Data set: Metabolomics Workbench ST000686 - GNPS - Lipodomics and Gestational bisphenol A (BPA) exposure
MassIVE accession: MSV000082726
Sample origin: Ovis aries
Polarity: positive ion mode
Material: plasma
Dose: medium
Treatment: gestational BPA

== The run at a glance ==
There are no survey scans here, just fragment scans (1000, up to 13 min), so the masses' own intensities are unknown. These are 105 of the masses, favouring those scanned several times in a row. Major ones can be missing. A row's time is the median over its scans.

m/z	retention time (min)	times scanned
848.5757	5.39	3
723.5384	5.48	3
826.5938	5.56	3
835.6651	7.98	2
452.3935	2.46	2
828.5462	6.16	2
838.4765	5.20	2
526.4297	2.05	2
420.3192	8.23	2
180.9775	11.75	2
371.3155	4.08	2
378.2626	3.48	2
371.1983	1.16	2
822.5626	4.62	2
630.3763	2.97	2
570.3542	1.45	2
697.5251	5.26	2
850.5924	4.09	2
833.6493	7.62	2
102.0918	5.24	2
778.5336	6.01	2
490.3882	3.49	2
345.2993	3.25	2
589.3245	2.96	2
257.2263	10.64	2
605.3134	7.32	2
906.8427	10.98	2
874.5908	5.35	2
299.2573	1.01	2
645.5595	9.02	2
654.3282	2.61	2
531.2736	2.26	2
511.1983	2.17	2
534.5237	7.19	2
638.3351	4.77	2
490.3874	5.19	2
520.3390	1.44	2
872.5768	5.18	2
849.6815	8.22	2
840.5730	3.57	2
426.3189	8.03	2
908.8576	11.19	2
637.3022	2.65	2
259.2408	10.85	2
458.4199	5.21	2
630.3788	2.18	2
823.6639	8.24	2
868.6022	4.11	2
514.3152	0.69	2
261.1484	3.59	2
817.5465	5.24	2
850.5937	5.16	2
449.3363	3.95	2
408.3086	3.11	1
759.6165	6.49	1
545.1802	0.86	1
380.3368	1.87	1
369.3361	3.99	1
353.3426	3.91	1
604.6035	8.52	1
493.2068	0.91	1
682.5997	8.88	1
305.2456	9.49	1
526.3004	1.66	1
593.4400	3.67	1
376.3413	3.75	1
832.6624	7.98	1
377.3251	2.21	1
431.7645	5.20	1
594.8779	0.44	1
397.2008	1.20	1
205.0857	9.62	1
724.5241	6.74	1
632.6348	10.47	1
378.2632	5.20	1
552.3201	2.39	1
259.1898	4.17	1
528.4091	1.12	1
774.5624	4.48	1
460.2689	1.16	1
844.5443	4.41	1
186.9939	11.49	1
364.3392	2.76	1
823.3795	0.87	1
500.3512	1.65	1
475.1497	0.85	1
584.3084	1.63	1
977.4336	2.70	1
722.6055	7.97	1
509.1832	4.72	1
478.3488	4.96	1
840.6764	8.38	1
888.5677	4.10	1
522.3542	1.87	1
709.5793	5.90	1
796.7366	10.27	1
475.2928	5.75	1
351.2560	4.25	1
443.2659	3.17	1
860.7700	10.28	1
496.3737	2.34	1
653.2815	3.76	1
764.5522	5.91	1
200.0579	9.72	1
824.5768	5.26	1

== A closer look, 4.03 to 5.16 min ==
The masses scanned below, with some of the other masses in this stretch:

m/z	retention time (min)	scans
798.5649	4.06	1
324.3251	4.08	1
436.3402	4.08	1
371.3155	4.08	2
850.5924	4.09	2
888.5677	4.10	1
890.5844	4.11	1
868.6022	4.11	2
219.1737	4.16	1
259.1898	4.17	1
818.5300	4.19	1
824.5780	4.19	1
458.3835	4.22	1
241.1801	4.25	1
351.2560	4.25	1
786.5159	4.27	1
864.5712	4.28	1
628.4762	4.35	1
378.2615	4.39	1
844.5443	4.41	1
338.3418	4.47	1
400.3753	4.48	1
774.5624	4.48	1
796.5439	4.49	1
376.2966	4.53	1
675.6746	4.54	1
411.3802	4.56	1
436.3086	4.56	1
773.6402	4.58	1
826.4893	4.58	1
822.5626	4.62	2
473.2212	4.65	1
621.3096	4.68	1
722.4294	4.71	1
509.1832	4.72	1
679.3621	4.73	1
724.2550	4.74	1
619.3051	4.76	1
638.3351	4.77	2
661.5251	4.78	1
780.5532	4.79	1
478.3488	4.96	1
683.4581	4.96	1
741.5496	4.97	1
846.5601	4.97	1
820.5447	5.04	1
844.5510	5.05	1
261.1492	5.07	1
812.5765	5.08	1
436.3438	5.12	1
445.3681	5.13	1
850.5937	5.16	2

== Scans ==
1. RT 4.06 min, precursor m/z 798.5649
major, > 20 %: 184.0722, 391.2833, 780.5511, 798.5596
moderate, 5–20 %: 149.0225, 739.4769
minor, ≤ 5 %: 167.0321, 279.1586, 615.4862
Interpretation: Likely formula C44H80NO9P ([M+H]+, ion C44H81NO9P+).
Peak assignments: 149.0225 C8H5O3+; 184.0722 C5H15NO4P+; 279.1586 C16H23O4+; 391.2833 C24H39O4+; 780.5511 C44H79NO8P+ (loss of H2O); 798.5596 precursor

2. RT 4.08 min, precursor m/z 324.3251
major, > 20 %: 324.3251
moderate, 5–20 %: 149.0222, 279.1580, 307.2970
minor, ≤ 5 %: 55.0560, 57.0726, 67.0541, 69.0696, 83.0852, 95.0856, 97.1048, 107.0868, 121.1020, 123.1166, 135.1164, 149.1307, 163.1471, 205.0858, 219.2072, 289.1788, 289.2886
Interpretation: Best ion formula, uncertain: C21H42NO+.

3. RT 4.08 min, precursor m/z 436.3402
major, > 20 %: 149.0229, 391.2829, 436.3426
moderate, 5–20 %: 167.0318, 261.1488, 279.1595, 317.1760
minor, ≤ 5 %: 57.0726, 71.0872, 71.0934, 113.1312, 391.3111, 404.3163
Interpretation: Likely formula C26H42O4 ([M+NH4]+, ion C26H46NO4+). Likely class: Benzene and substituted derivatives.
Peak assignments: 113.1312 C8H17+; 149.0229 C8H5O3+; 279.1595 C16H23O4+; 391.2829 C24H39O4+ (loss of C2H7N); 404.3163 C25H42NO3+ (loss of CH4O); 436.3426 precursor

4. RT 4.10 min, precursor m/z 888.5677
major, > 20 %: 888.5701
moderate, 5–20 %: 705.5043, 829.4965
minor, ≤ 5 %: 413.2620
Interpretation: Likely formula C48H84NO10P ([M+Na]+, ion C48H84NNaO10P+).
Structure candidates for C48H84NO10P [M+Na]+, most likely first: CCC=CCC(O)C=CC=CCCCCCCCC(=O)OC(COC(=O)CCCCCCCCCCc1oc(CCCCC)c(C)c1C)COP(=O)([O-])OCC[N+](C)(C)C (0.05); CCC=CCC(O)C=CC=CCCCCCCCC(=O)OCC(COP(=O)([O-])OCC[N+](C)(C)C)OC(=O)CCCCCCCCCCc1oc(CCCCC)c(C)c1C (0.04); CCC=CCC=CC=CC(O)CCCCCCCC(=O)OCC(COP(=O)([O-])OCC[N+](C)(C)C)OC(=O)CCCCCCCCCCc1oc(CCCCC)c(C)c1C (0.03); CCCCCCCCC=CCC=CC=CC(O)CCCC(=O)OCC(COP(=O)([O-])OCC[N+](C)(C)C)OC(=O)CCCCCCCCCCc1oc(CCC)c(C)c1C (0.03); CCCCCCCCC=CCC=CC=CC(O)CCCC(=O)OC(COC(=O)CCCCCCCCCCc1oc(CCC)c(C)c1C)COP(=O)([O-])OCC[N+](C)(C)C (0.03); not listed (0.82)
Peak assignments: 829.4965 C45H75NaO10P+ (loss of C3H9N); 888.5701 precursor

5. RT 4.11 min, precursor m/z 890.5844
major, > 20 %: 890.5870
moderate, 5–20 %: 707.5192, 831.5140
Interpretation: A weak lead: PC 40:5;O2, C48H86NO10P, [M+Na]+.
Peak assignments: 831.5140 C45H77NaO10P+ (loss of C3H9N); 890.5870 precursor

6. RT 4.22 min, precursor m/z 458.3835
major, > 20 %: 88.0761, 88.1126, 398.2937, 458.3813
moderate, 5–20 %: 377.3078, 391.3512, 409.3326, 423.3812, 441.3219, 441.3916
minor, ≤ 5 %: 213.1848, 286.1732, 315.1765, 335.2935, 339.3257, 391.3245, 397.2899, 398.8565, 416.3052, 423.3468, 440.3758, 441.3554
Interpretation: Candidate ion formulas, none certain: C26H52NO5+, score 0.92. Assuming C26H52NO5+: peaks explained: 88.1126 C5H14N+, 88.0761 C4H10NO+.

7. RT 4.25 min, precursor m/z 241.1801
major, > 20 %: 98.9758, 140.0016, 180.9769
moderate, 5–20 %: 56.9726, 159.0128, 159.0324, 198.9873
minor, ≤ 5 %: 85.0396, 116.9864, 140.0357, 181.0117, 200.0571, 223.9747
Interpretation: Ion formula C14H25O3+; adduct and structure open. Another ion of the same compound would help confirm this. Some main peaks are unassigned, so the spectrum may be mixed.

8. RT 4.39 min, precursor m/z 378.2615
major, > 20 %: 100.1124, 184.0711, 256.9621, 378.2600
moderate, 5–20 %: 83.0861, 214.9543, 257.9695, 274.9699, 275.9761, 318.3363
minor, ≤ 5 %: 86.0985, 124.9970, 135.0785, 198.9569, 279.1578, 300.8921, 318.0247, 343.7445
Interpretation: Small ions: 100.1124 C6H14N+, 83.0861 C6H11+.

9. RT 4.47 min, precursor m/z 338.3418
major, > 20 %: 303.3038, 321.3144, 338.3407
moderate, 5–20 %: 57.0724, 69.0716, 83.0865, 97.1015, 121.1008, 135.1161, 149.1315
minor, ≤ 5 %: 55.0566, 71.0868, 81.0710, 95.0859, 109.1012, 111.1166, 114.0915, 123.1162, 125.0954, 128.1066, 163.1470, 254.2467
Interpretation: Ion formula C22H44NO+; adduct and structure open.
Peak assignments: 95.0859 C7H11+; 97.1015 C7H13+; 109.1012 C8H13+; 111.1166 C8H15+; 114.0915 C6H12NO+; 121.1008 C9H13+; 123.1162 C9H15+; 125.0954 C8H13O+; 128.1066 C7H14NO+; 135.1161 C10H15+; 149.1315 C11H17+; 163.1470 C12H19+; 254.2467 C16H32NO+ (loss of C6H12); 303.3038 C22H39+ (loss of H2O + NH3); 321.3144 C22H41O+ (loss of NH3); 338.3407 precursor

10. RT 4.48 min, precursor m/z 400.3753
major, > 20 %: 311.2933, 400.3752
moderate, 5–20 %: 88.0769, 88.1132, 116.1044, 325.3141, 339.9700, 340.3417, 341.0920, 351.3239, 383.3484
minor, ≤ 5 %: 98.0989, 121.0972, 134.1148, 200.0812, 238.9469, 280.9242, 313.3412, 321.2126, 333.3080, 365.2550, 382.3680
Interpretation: Best ion formula, uncertain: C24H50NO3+. A better scan would help confirm this.

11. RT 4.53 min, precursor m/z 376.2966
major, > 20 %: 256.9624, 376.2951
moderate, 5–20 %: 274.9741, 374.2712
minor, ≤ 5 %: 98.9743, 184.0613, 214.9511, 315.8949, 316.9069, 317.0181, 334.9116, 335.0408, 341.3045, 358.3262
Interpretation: Ion formula C22H43KNO+; adduct and structure open. Another ion of the same compound would help confirm this.

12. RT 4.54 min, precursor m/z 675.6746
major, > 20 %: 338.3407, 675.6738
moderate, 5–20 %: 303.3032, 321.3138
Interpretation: Ion formula C44H87N2O2+; adduct and structure open.
Peak assignments: 303.3032 C22H39+; 321.3138 C22H41O+; 338.3407 C22H44NO+; 675.6738 precursor

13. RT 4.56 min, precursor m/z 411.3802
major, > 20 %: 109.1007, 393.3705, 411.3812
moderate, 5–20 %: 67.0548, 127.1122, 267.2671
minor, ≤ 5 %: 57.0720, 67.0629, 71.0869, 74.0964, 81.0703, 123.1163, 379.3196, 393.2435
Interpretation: Ion formula C26H51O3+; adduct and structure open. Likely class: Fatty Acyls.
Peak assignments: 67.0548 C5H7+; 81.0703 C6H9+; 109.1007 C8H13+; 127.1122 C8H15O+; 267.2671 C18H35O+; 393.3705 C26H49O2+ (loss of H2O); 411.3812 precursor

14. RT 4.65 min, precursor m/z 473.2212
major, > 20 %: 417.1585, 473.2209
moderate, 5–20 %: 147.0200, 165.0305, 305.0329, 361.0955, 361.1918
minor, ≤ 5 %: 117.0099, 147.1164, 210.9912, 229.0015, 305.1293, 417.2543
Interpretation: Candidate ion formulas, none certain: C23H39O6P2+, score 0.37. Losses from the precursor: C4H8 to 417.1585.

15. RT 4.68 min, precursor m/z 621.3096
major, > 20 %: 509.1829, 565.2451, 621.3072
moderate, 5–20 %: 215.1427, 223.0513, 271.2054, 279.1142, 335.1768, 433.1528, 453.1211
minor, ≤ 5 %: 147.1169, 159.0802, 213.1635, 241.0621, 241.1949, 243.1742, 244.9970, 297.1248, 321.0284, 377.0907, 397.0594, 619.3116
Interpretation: Likely formula C33H50O7P2 ([M+H]+, ion C33H51O7P2+).
Peak assignments: 147.1169 C11H15+; 159.0802 C11H11O+; 213.1635 C16H21+; 215.1427 C15H19O+; 223.0513 C11H12O3P+; 241.0621 C11H14O4P+; 241.1949 C18H25+; 243.1742 C17H23O+; 244.9970 C5H11O7P2+; 271.2054 C19H27O+; 377.0907 C15H23O7P2+; 397.0594 C17H19O7P2+; 433.1528 C19H31O7P2+; 453.1211 C21H27O7P2+; 509.1829 C25H35O7P2+; 565.2451 C29H43O7P2+ (loss of C4H8); 621.3072 precursor

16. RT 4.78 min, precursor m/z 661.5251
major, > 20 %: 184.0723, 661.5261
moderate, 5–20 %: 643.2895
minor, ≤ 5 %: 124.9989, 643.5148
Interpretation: SM 31:1;O2, C36H73N2O6P, [M+H]+; sphingomyelin by its class-specific fragments. Sum composition; the individual chains are not resolved.
Peak assignments: 184.0723 C5H15NO4P+; 661.5261 precursor

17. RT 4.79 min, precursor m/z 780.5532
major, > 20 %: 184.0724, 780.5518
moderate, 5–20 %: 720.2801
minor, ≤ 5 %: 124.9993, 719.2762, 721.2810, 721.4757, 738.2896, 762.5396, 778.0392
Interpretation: Likely the lipid PC 36:5 (C44H78NO8P, [M+H]+).
Peak assignments: 184.0724 C5H15NO4P+; 762.5396 C44H77NO7P+ (loss of H2O); 780.5518 precursor

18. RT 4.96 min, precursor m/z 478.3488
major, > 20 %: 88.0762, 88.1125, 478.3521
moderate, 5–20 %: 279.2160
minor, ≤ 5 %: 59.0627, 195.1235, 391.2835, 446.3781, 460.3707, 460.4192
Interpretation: Small ions: 88.1125 C5H14N+, 88.0762 C4H10NO+.

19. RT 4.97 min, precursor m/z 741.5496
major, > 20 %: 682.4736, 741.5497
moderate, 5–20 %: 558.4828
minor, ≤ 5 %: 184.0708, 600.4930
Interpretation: Likely formula C39H79N2O7P ([M+Na]+, ion C39H79N2NaO7P+).
Peak assignments: 682.4736 C36H70NNaO7P+ (loss of C3H9N); 741.5497 precursor

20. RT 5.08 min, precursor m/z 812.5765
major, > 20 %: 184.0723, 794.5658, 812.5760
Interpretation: Likely formula C45H82NO9P ([M+H]+, ion C45H83NO9P+). Likely class: Glycerophospholipids. A better scan would help confirm this.
Peak assignments: 184.0723 C5H15NO4P+; 794.5658 C45H81NO8P+ (loss of H2O); 812.5760 precursor

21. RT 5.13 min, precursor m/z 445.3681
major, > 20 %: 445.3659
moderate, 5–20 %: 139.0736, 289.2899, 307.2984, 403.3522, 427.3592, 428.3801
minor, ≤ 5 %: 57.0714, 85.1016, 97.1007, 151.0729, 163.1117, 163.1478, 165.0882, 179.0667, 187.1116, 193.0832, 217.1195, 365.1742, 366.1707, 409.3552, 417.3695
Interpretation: Ion formula C29H49O3+; adduct and structure open. A better scan would help confirm this.

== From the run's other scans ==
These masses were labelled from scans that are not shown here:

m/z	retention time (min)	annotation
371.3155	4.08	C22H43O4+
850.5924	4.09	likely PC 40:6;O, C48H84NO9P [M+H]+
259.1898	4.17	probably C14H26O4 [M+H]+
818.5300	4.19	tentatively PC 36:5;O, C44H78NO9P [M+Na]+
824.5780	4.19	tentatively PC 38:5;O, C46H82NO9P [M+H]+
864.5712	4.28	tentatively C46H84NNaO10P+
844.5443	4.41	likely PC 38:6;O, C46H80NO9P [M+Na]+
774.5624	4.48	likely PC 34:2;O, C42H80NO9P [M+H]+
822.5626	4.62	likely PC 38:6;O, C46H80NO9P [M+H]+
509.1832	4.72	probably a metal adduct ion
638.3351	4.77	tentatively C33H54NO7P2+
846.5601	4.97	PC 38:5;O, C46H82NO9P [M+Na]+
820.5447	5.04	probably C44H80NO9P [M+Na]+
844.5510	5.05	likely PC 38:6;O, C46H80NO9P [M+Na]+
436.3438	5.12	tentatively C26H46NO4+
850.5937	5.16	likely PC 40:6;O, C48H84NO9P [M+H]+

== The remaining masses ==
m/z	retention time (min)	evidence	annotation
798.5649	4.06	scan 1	probably C44H80NO9P [M+H]+
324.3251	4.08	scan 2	tentatively C21H42NO+
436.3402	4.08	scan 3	probably C26H42O4 [M+NH4]+
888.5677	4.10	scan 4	probably C48H84NO10P [M+Na]+
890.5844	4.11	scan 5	tentatively PC 40:5;O2, C48H86NO10P [M+Na]+
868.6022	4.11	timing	probably [M+H]+ of the molecule that gives 890.5844 (tentatively PC 40:5;O2)
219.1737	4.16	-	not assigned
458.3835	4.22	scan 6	not assigned
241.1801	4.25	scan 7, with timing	probably [M+H-H2O]+ of the molecule that gives 259.1898 (C14H26O4)
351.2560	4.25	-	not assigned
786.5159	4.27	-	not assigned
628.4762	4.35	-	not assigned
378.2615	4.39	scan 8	not assigned
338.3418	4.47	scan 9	C22H44NO+
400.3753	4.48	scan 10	tentatively C24H50NO3+
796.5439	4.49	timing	probably [M+Na]+ of the molecule that gives 774.5624 (likely PC 34:2;O)
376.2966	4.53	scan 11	probably C22H43KNO+
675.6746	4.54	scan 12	C44H87N2O2+
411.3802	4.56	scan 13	C26H51O3+
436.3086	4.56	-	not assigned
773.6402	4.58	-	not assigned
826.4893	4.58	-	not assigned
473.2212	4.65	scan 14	not assigned
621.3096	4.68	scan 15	probably C33H50O7P2 [M+H]+
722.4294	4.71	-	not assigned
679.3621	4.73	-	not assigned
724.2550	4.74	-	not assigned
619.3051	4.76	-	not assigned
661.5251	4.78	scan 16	SM 31:1;O2, C36H73N2O6P [M+H]+
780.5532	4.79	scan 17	likely PC 36:5, C44H78NO8P [M+H]+
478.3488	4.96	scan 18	not assigned
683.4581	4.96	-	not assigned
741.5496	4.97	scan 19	probably C39H79N2O7P [M+Na]+
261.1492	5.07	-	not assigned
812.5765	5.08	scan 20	probably C45H82NO9P [M+H]+
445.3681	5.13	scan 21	probably C29H49O3+

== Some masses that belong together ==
- At 4.11 min, 2 masses probably come from one molecule, tentatively PC 40:5;O2 (C48H86NO10P): 890.5844 [M+Na]+ and 868.6022 [M+H]+.
- At 4.17 min, 2 masses probably come from one molecule, C14H26O4: 259.1898 [M+H]+ and 241.1801 [M+H-H2O]+.
- At 4.48 min, 2 masses probably come from one molecule, likely PC 34:2;O (C42H80NO9P): 774.5624 [M+H]+ and 796.5439 [M+Na]+.